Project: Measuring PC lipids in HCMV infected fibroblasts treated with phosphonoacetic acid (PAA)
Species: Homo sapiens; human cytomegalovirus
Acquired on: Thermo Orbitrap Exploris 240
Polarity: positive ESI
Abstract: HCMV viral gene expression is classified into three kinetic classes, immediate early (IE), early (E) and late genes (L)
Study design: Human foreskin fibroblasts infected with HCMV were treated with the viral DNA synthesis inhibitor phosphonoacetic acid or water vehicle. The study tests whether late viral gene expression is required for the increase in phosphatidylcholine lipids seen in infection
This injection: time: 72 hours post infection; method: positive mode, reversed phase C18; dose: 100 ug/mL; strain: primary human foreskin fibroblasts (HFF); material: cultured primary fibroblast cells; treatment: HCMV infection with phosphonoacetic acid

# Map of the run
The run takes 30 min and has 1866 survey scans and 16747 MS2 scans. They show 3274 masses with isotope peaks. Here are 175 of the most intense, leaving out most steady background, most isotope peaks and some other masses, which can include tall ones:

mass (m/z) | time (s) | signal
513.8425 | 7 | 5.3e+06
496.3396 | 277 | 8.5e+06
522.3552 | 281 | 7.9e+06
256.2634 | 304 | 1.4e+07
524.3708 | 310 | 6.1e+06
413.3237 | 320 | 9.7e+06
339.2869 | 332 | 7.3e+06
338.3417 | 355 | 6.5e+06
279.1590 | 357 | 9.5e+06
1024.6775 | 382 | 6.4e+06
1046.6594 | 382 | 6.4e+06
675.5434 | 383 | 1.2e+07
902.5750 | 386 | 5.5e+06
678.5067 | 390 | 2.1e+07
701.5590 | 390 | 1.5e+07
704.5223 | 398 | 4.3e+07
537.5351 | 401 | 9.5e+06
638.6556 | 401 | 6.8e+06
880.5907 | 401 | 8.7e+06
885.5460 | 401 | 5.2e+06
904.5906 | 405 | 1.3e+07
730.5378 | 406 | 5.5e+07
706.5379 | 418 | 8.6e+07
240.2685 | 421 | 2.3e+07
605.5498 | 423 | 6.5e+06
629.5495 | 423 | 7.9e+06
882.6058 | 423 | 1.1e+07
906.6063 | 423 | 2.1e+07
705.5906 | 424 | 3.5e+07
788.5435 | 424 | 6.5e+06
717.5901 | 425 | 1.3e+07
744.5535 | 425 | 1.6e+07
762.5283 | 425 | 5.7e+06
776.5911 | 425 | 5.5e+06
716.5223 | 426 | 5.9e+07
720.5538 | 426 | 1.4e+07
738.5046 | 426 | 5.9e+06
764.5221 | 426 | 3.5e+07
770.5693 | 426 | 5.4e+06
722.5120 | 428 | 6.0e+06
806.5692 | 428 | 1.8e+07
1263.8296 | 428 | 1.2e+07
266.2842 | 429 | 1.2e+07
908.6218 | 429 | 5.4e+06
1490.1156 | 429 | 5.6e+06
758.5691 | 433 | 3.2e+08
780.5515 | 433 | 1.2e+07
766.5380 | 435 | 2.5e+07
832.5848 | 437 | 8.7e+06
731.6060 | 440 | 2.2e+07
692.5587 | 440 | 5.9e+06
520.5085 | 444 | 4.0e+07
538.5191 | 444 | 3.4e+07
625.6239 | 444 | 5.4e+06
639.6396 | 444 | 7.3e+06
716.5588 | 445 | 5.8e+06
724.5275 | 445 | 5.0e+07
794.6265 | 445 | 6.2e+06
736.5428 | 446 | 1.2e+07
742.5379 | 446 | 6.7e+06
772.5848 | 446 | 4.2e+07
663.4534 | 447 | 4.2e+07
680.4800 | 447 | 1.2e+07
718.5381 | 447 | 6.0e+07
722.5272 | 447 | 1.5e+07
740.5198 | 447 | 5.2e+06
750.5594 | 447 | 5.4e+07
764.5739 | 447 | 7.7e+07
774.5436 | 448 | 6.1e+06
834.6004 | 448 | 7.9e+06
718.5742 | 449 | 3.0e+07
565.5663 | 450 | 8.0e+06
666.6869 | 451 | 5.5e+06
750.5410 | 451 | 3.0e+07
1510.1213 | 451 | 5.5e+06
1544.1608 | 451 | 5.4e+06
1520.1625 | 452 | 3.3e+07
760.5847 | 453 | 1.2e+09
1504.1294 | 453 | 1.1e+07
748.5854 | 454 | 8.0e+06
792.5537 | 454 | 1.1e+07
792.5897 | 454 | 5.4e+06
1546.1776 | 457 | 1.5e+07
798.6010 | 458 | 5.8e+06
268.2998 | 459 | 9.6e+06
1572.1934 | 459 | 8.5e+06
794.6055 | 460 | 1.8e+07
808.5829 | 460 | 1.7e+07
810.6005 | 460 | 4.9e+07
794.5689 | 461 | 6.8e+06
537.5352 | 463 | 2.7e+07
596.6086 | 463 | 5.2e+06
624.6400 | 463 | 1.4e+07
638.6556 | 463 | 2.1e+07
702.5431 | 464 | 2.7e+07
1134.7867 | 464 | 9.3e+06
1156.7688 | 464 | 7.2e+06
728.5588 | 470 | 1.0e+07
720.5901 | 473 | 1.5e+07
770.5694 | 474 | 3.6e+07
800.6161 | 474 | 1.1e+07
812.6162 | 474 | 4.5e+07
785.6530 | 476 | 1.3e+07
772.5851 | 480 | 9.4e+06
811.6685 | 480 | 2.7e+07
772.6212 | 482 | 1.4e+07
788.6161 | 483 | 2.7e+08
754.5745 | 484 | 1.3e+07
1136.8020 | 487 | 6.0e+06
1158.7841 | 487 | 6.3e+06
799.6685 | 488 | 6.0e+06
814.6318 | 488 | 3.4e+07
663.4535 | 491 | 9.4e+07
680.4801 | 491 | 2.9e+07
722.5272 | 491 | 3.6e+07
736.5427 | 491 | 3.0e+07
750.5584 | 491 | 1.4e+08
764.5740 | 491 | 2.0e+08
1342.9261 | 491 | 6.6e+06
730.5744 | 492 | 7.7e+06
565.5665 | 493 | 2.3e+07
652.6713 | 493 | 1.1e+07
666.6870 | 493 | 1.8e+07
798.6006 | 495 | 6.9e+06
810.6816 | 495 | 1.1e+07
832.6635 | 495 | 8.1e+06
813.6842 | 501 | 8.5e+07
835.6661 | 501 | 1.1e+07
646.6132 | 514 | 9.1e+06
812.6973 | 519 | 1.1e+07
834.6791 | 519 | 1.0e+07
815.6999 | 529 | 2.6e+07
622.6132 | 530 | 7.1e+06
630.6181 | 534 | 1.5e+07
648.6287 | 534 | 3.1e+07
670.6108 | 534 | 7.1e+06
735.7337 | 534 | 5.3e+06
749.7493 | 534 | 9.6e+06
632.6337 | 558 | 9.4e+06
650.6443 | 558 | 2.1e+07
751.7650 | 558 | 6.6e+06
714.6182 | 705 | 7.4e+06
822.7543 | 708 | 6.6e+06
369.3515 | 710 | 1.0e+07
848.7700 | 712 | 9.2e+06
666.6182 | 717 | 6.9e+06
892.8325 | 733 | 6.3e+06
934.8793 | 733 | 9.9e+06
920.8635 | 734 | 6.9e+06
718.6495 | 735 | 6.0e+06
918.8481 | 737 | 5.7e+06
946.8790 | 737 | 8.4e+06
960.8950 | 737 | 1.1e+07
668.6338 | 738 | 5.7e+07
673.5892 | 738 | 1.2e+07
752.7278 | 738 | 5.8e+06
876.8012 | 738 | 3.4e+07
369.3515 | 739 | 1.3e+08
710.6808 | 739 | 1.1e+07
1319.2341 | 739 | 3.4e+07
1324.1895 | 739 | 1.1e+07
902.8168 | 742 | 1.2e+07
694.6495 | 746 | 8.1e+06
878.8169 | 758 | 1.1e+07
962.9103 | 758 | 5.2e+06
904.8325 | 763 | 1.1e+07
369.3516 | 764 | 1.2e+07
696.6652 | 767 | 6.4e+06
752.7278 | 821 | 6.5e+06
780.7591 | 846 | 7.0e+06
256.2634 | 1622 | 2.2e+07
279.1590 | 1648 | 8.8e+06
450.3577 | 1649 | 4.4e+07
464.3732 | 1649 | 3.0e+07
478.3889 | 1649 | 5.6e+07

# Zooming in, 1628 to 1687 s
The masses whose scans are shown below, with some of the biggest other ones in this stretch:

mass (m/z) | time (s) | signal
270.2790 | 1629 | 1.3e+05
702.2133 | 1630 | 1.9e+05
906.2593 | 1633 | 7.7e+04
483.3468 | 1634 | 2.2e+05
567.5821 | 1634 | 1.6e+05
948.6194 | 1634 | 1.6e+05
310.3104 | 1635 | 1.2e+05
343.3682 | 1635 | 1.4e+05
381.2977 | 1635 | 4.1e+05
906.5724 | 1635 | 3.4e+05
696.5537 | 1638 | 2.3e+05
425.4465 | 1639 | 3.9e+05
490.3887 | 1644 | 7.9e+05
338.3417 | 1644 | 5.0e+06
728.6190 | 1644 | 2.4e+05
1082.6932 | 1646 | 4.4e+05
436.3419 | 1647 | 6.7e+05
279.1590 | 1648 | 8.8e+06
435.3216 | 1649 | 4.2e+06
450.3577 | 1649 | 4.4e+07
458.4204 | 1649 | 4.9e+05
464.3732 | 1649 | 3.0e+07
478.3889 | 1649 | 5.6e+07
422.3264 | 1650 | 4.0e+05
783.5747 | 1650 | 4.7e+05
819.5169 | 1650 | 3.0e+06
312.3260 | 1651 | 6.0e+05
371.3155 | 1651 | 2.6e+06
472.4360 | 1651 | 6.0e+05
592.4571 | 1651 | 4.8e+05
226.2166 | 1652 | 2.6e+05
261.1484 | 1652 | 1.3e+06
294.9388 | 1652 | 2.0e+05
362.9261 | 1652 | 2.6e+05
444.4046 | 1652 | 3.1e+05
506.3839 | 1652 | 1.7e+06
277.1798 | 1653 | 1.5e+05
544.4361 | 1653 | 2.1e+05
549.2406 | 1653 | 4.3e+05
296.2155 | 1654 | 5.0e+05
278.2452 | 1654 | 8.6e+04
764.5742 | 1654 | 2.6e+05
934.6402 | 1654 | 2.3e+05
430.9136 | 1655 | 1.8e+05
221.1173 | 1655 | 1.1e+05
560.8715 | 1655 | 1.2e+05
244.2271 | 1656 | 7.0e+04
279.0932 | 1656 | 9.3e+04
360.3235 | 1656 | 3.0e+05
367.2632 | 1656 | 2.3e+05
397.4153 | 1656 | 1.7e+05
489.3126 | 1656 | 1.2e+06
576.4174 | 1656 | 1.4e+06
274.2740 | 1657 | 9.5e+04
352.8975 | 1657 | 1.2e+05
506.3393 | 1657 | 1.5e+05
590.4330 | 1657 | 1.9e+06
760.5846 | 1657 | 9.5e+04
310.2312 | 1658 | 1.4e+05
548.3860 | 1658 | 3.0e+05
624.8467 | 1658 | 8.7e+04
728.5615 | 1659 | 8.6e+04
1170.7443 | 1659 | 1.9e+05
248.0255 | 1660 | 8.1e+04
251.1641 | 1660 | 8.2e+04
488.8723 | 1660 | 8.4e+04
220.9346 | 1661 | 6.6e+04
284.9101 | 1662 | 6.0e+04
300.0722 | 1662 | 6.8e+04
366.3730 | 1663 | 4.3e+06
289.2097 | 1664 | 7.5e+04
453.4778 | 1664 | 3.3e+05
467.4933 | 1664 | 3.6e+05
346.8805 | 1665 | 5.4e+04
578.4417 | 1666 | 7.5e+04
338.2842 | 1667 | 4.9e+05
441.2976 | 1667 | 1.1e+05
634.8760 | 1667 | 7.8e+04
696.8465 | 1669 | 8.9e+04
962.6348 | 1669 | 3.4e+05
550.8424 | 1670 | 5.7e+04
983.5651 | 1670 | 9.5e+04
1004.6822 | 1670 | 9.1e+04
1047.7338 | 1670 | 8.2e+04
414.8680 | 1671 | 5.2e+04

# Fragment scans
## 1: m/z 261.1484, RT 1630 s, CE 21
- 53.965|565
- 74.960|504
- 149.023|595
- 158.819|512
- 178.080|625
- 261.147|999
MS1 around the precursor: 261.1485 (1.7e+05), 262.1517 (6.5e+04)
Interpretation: Tentative composition C16H21O3+.

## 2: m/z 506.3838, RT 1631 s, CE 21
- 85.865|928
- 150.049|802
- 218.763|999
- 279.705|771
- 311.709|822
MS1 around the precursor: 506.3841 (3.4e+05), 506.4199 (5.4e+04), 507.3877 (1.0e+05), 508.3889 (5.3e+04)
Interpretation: Tentative composition C30H52NO5+. This scan alone may not settle the call. Some main peaks are unassigned, so the spectrum may be mixed.

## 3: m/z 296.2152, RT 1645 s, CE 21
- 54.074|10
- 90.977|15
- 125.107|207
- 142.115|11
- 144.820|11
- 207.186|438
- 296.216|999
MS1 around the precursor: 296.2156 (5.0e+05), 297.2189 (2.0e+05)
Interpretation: Tentative formulas, best first: C16H30N3S+, score 0.12.

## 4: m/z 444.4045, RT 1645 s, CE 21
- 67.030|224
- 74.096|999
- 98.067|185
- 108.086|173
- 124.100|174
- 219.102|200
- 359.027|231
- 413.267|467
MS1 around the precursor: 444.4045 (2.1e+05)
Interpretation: Tentative composition C26H54NO4+. This scan alone may not settle the call. Some main peaks are unassigned, so the spectrum may be mixed.

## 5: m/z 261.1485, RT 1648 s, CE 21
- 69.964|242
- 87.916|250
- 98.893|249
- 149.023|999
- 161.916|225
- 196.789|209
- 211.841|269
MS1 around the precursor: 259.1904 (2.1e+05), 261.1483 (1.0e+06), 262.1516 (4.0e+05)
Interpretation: Tentative composition C16H21O3+.

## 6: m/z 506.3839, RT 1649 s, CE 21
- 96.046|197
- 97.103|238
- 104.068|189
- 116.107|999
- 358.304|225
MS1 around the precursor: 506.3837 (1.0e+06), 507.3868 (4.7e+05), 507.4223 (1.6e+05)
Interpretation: Tentative composition C30H52NO5+.
Fragment ions: 116.107 = C6H14NO+

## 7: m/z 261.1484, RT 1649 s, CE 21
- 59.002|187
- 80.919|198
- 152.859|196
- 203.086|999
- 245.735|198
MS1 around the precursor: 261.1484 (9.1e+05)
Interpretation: Tentative composition C16H21O3+. This scan alone may not settle the call. Some main peaks are unassigned, so the spectrum may be mixed.

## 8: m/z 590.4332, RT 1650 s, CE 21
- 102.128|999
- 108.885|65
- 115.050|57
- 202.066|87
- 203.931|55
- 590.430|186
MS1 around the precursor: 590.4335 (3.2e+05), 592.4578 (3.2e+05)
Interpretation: Tentative formulas, best first: C35H61NO4P+, score 0.14.

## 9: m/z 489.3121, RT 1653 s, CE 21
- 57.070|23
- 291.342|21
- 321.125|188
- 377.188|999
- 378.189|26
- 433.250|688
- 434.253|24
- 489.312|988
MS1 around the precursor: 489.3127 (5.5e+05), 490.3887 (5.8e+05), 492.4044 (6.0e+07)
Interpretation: Likely formula C29H45O4P ([M+H]+, ion C29H46O4P+).
Fragment ions: 321.125 = C17H22O4P+; 377.188 = C21H30O4P+; 433.250 = C25H38O4P+ (loss of C4H8); 489.312 = C29H46O4P+ precursor
Structure candidates for C29H45O4P [M+H]+, most likely first: bis(2,4-ditert-butylphenyl) methyl phosphate, COP(=O)(Oc1ccc(C(C)(C)C)cc1C(C)(C)C)Oc1ccc(C(C)(C)C)cc1C(C)(C)C 0.20; something else 0.80

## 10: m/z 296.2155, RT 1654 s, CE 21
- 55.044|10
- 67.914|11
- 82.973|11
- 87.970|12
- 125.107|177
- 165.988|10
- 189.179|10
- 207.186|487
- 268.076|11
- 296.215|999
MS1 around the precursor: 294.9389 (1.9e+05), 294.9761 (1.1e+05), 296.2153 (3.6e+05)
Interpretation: Tentative formulas, best first: C16H30N3S+, score 0.74. Assuming C16H30N3S+: assigned ions: 207.186 C13H23N2+, 125.107 C7H13N2+.

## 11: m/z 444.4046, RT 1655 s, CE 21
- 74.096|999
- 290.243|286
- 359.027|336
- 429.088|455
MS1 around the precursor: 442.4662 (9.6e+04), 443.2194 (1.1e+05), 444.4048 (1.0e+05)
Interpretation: Likely siloxane background ion.

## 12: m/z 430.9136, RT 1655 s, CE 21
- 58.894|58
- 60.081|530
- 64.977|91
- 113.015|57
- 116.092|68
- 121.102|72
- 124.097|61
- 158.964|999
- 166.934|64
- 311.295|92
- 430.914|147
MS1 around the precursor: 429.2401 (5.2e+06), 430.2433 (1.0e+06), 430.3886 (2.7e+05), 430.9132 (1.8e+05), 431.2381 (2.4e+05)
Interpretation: Likely salt cluster ion. The spectrum may be mixed.

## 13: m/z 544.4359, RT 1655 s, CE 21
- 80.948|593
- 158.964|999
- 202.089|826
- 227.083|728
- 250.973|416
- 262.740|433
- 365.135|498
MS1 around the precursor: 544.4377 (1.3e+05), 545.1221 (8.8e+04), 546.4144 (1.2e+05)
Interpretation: Tentative composition C34H58NO4+. This scan alone may not settle the call. Some main peaks are unassigned, so the spectrum may be mixed.

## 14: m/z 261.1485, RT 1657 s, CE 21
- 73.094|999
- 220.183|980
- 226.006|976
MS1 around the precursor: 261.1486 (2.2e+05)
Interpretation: Ion formula C16H21O3+; adduct and structure open. This scan alone may not settle the call.

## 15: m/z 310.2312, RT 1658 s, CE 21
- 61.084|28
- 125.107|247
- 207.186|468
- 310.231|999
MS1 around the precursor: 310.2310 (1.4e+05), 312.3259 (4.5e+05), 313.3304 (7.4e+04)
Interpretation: Tentative composition C17H32N3S+.
Fragment ions: 125.107 = C7H13N2+; 207.186 = C13H23N2+; 310.231 = C17H32N3S+ precursor
Structure candidates for C17H31N3S [M+H]+, most likely first: N,N'-dicyclohexylthiomorpholine-4-carboximidamide, C1CCC(N=C(NC2CCCCC2)N2CCSCC2)CC1 0.26; something else 0.74

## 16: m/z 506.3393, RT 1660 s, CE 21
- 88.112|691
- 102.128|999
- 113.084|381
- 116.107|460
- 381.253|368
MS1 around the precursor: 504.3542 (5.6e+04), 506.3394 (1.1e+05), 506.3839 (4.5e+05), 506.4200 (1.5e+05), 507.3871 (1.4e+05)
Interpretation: Ion formula C29H49NO4P+; adduct and structure open. This ion alone may not settle the call.

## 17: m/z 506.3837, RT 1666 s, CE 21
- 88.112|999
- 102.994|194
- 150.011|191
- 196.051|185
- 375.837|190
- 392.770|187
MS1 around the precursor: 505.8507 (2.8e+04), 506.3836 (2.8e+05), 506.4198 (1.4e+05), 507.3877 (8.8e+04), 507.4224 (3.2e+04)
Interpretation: Tentative composition C30H52NO5+.
Fragment ions: 88.112 = C5H14N+; 196.051 = C13H8O2+•
Structure candidates for C30H48O5 [M+NH4]+, most likely first: Asiatic Acid, CC1CCC2(C(=O)O)CCC3(C)C(=CCC4C5(C)CC(O)C(O)C(C)(CO)C5CCC43C)C2C1C 0.23; something else 0.77

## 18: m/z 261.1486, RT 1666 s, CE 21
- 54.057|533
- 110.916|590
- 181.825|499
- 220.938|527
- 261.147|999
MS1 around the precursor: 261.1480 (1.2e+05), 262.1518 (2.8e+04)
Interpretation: Tentative composition C16H21O3+. This scan alone may not settle the call.

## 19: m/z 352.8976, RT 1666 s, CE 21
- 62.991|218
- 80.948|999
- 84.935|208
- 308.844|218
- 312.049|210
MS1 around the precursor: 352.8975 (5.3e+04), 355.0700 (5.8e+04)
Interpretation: Likely inorganic or metal-containing ion.

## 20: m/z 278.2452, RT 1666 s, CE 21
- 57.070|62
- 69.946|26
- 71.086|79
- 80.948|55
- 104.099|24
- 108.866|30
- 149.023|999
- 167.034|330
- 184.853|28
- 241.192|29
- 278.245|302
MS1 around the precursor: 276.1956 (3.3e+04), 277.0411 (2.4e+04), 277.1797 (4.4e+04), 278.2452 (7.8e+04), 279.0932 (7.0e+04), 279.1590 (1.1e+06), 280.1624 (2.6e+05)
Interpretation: Tentative composition C16H33NNaO+. This ion alone may not settle the call.

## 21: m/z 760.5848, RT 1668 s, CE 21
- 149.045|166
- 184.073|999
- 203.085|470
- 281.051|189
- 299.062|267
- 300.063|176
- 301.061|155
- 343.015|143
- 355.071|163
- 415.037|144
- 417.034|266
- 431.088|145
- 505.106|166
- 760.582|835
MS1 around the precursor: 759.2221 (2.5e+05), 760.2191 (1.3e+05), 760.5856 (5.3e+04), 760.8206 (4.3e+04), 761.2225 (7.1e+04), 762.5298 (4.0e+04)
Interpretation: No annotation. The spectrum may be mixed.

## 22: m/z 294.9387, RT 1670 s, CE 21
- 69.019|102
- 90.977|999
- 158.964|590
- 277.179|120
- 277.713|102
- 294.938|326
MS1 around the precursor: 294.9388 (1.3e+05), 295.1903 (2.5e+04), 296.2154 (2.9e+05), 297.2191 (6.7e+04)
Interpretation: Likely salt cluster ion.

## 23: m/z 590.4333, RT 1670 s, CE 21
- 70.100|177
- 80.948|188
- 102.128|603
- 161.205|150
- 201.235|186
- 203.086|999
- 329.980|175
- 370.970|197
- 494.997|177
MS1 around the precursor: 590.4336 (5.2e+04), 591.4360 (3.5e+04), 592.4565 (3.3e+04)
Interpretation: Tentative formulas, best first: C35H61NO4P+, score 0.22.

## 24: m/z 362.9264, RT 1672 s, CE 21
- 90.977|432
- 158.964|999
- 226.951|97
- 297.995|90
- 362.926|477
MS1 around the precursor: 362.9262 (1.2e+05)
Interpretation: Likely salt cluster ion.

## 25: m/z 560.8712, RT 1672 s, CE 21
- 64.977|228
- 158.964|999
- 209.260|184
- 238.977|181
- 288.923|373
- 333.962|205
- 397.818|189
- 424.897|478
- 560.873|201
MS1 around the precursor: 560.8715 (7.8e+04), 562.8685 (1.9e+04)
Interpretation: Likely inorganic or metal-containing ion.

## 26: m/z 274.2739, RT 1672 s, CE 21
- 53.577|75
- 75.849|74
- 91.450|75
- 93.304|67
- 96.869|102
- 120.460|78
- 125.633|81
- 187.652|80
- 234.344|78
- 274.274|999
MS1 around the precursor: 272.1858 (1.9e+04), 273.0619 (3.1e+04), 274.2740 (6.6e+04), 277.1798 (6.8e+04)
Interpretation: Tentative composition C16H36NO2+. This ion alone may not settle the call.

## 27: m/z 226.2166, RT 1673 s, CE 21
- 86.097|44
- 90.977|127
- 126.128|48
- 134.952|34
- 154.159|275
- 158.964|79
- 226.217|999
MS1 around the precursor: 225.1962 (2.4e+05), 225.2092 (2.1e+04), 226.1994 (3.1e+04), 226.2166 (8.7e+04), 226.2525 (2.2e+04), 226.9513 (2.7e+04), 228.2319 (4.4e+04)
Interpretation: Tentative composition C14H28NO+.
Fragment ions: 86.097 = C5H12N+; 126.128 = C8H16N+; 154.159 = C10H20N+ (loss of C4H8O); 226.217 = C14H28NO+ precursor

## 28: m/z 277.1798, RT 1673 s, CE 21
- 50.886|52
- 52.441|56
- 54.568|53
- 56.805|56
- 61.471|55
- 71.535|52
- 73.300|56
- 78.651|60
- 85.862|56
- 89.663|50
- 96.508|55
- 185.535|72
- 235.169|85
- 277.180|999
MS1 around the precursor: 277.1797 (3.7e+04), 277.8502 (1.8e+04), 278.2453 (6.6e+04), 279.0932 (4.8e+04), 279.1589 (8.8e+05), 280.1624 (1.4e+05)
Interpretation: Ion formula C17H25O3+; adduct and structure open. This scan alone may not settle the call.

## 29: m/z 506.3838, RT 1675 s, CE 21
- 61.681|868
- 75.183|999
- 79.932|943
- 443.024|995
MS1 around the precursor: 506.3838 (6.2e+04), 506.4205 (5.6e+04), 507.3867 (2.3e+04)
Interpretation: Tentative composition C30H52NO5+. This scan alone may not settle the call. Some main peaks are unassigned, so the spectrum may be mixed.

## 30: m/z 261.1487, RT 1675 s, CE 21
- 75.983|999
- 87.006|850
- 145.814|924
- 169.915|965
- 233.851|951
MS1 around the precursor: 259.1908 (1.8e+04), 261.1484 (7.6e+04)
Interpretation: Tentative composition C16H21O3+. This scan alone may not settle the call.

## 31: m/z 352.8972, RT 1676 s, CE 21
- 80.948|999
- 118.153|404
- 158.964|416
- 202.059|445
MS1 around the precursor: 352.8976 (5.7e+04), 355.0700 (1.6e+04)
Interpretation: Reads as salt cluster ion (C4O4ClF6Na4+). This scan alone may not settle the call.

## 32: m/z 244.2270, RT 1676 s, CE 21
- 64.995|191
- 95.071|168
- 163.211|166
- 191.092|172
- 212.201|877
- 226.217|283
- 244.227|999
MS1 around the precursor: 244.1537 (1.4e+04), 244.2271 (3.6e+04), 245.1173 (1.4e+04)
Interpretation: Ion formula C14H30NO2+; adduct and structure open.
Fragment ions: 212.201 = C13H26NO+ (loss of CH4O); 226.217 = C14H28NO+ (loss of H2O); 244.227 = C14H30NO2+ precursor

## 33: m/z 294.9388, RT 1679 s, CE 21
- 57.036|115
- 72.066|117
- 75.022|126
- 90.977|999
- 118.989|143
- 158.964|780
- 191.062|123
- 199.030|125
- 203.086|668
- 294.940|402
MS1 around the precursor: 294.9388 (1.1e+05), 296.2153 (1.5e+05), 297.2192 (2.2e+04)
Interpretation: Likely salt cluster ion.

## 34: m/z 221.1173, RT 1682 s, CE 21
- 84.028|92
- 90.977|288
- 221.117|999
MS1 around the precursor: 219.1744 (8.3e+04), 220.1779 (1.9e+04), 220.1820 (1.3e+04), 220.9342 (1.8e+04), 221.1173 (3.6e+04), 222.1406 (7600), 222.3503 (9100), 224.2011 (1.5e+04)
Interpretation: Tentative composition C13H17O3+. May be an in-source fragment.

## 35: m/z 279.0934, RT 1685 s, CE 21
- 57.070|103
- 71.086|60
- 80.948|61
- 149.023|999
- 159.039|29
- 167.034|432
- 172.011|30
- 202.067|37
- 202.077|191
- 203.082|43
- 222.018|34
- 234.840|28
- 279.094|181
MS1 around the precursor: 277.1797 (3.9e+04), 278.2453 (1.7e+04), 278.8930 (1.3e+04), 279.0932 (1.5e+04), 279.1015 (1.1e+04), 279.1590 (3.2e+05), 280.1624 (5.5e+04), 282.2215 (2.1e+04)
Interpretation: Tentative composition C18H16OP+. This spectrum alone may not be enough to confirm it. Some main peaks are unassigned, so the spectrum may be mixed. The spectrum may be mixed.

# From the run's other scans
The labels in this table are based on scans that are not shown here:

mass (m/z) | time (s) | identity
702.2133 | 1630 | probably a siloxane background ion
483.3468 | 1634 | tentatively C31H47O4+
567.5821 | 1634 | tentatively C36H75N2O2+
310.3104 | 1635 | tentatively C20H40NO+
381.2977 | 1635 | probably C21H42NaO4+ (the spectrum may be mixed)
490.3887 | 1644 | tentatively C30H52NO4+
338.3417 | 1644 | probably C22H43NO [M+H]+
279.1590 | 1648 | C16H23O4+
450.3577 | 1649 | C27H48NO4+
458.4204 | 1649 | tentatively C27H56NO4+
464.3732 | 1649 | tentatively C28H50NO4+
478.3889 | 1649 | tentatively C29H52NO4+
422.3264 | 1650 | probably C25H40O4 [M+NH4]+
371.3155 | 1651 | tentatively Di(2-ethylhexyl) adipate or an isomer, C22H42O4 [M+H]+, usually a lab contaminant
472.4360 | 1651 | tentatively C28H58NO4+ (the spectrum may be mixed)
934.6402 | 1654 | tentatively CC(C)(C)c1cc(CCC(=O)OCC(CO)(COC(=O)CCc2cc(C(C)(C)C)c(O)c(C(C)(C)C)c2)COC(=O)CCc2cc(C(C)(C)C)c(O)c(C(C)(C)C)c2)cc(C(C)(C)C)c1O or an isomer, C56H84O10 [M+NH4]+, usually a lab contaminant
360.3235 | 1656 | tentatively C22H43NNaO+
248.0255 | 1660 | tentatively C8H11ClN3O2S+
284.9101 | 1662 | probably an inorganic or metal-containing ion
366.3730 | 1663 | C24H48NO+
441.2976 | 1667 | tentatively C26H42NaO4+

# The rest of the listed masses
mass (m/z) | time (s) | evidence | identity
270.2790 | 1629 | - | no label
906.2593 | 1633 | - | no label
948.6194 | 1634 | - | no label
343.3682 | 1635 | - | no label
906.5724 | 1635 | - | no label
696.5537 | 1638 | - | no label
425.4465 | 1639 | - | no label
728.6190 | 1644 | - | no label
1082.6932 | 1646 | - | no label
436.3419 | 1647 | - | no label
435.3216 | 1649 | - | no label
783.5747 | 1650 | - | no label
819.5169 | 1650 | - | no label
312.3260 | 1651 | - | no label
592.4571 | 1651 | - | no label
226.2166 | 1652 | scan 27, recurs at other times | tentatively C14H28NO+ (perhaps background, or a peak's tail)
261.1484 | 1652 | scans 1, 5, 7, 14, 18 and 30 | tentatively C16H21O3+
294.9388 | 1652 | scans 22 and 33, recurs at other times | probably a salt cluster ion (perhaps background, or a peak's tail)
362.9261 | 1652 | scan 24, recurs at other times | probably a salt cluster ion (perhaps background, or a peak's tail)
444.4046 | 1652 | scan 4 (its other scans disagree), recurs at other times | tentatively C26H54NO4+ (the spectrum may be mixed) (perhaps background, or a peak's tail)
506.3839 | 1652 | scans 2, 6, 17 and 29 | tentatively C30H52NO5+ (the spectrum may be mixed)
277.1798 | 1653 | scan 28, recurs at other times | probably C17H25O3+ (perhaps background, or a peak's tail)
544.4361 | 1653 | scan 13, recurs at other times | tentatively C34H58NO4+ (the spectrum may be mixed) (perhaps background, or a peak's tail)
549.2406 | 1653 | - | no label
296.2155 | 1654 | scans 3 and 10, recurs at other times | no label (perhaps background, or a peak's tail)
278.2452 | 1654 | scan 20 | tentatively C16H33NNaO+
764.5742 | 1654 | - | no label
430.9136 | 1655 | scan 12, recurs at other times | probably a salt cluster ion (perhaps background, or a peak's tail)
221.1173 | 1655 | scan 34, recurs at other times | tentatively C13H17O3+ (perhaps background, or a peak's tail)
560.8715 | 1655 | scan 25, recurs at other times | probably an inorganic or metal-containing ion (perhaps background, or a peak's tail)
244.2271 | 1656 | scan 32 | C14H30NO2+
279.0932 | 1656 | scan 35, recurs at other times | tentatively C18H16OP+ (the spectrum may be mixed) (perhaps background, or a peak's tail)
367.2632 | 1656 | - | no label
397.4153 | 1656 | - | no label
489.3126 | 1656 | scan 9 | probably C29H45O4P [M+H]+
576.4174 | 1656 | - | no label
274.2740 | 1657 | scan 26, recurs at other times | tentatively C16H36NO2+ (perhaps background, or a peak's tail)
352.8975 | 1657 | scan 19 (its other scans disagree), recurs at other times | probably an inorganic or metal-containing ion (perhaps background, or a peak's tail)
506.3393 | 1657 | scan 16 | probably C29H49NO4P+
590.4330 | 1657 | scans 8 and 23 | no label
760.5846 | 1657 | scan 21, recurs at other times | no label (perhaps background, or a peak's tail)
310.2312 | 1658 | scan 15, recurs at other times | tentatively C17H32N3S+ (perhaps background, or a peak's tail)
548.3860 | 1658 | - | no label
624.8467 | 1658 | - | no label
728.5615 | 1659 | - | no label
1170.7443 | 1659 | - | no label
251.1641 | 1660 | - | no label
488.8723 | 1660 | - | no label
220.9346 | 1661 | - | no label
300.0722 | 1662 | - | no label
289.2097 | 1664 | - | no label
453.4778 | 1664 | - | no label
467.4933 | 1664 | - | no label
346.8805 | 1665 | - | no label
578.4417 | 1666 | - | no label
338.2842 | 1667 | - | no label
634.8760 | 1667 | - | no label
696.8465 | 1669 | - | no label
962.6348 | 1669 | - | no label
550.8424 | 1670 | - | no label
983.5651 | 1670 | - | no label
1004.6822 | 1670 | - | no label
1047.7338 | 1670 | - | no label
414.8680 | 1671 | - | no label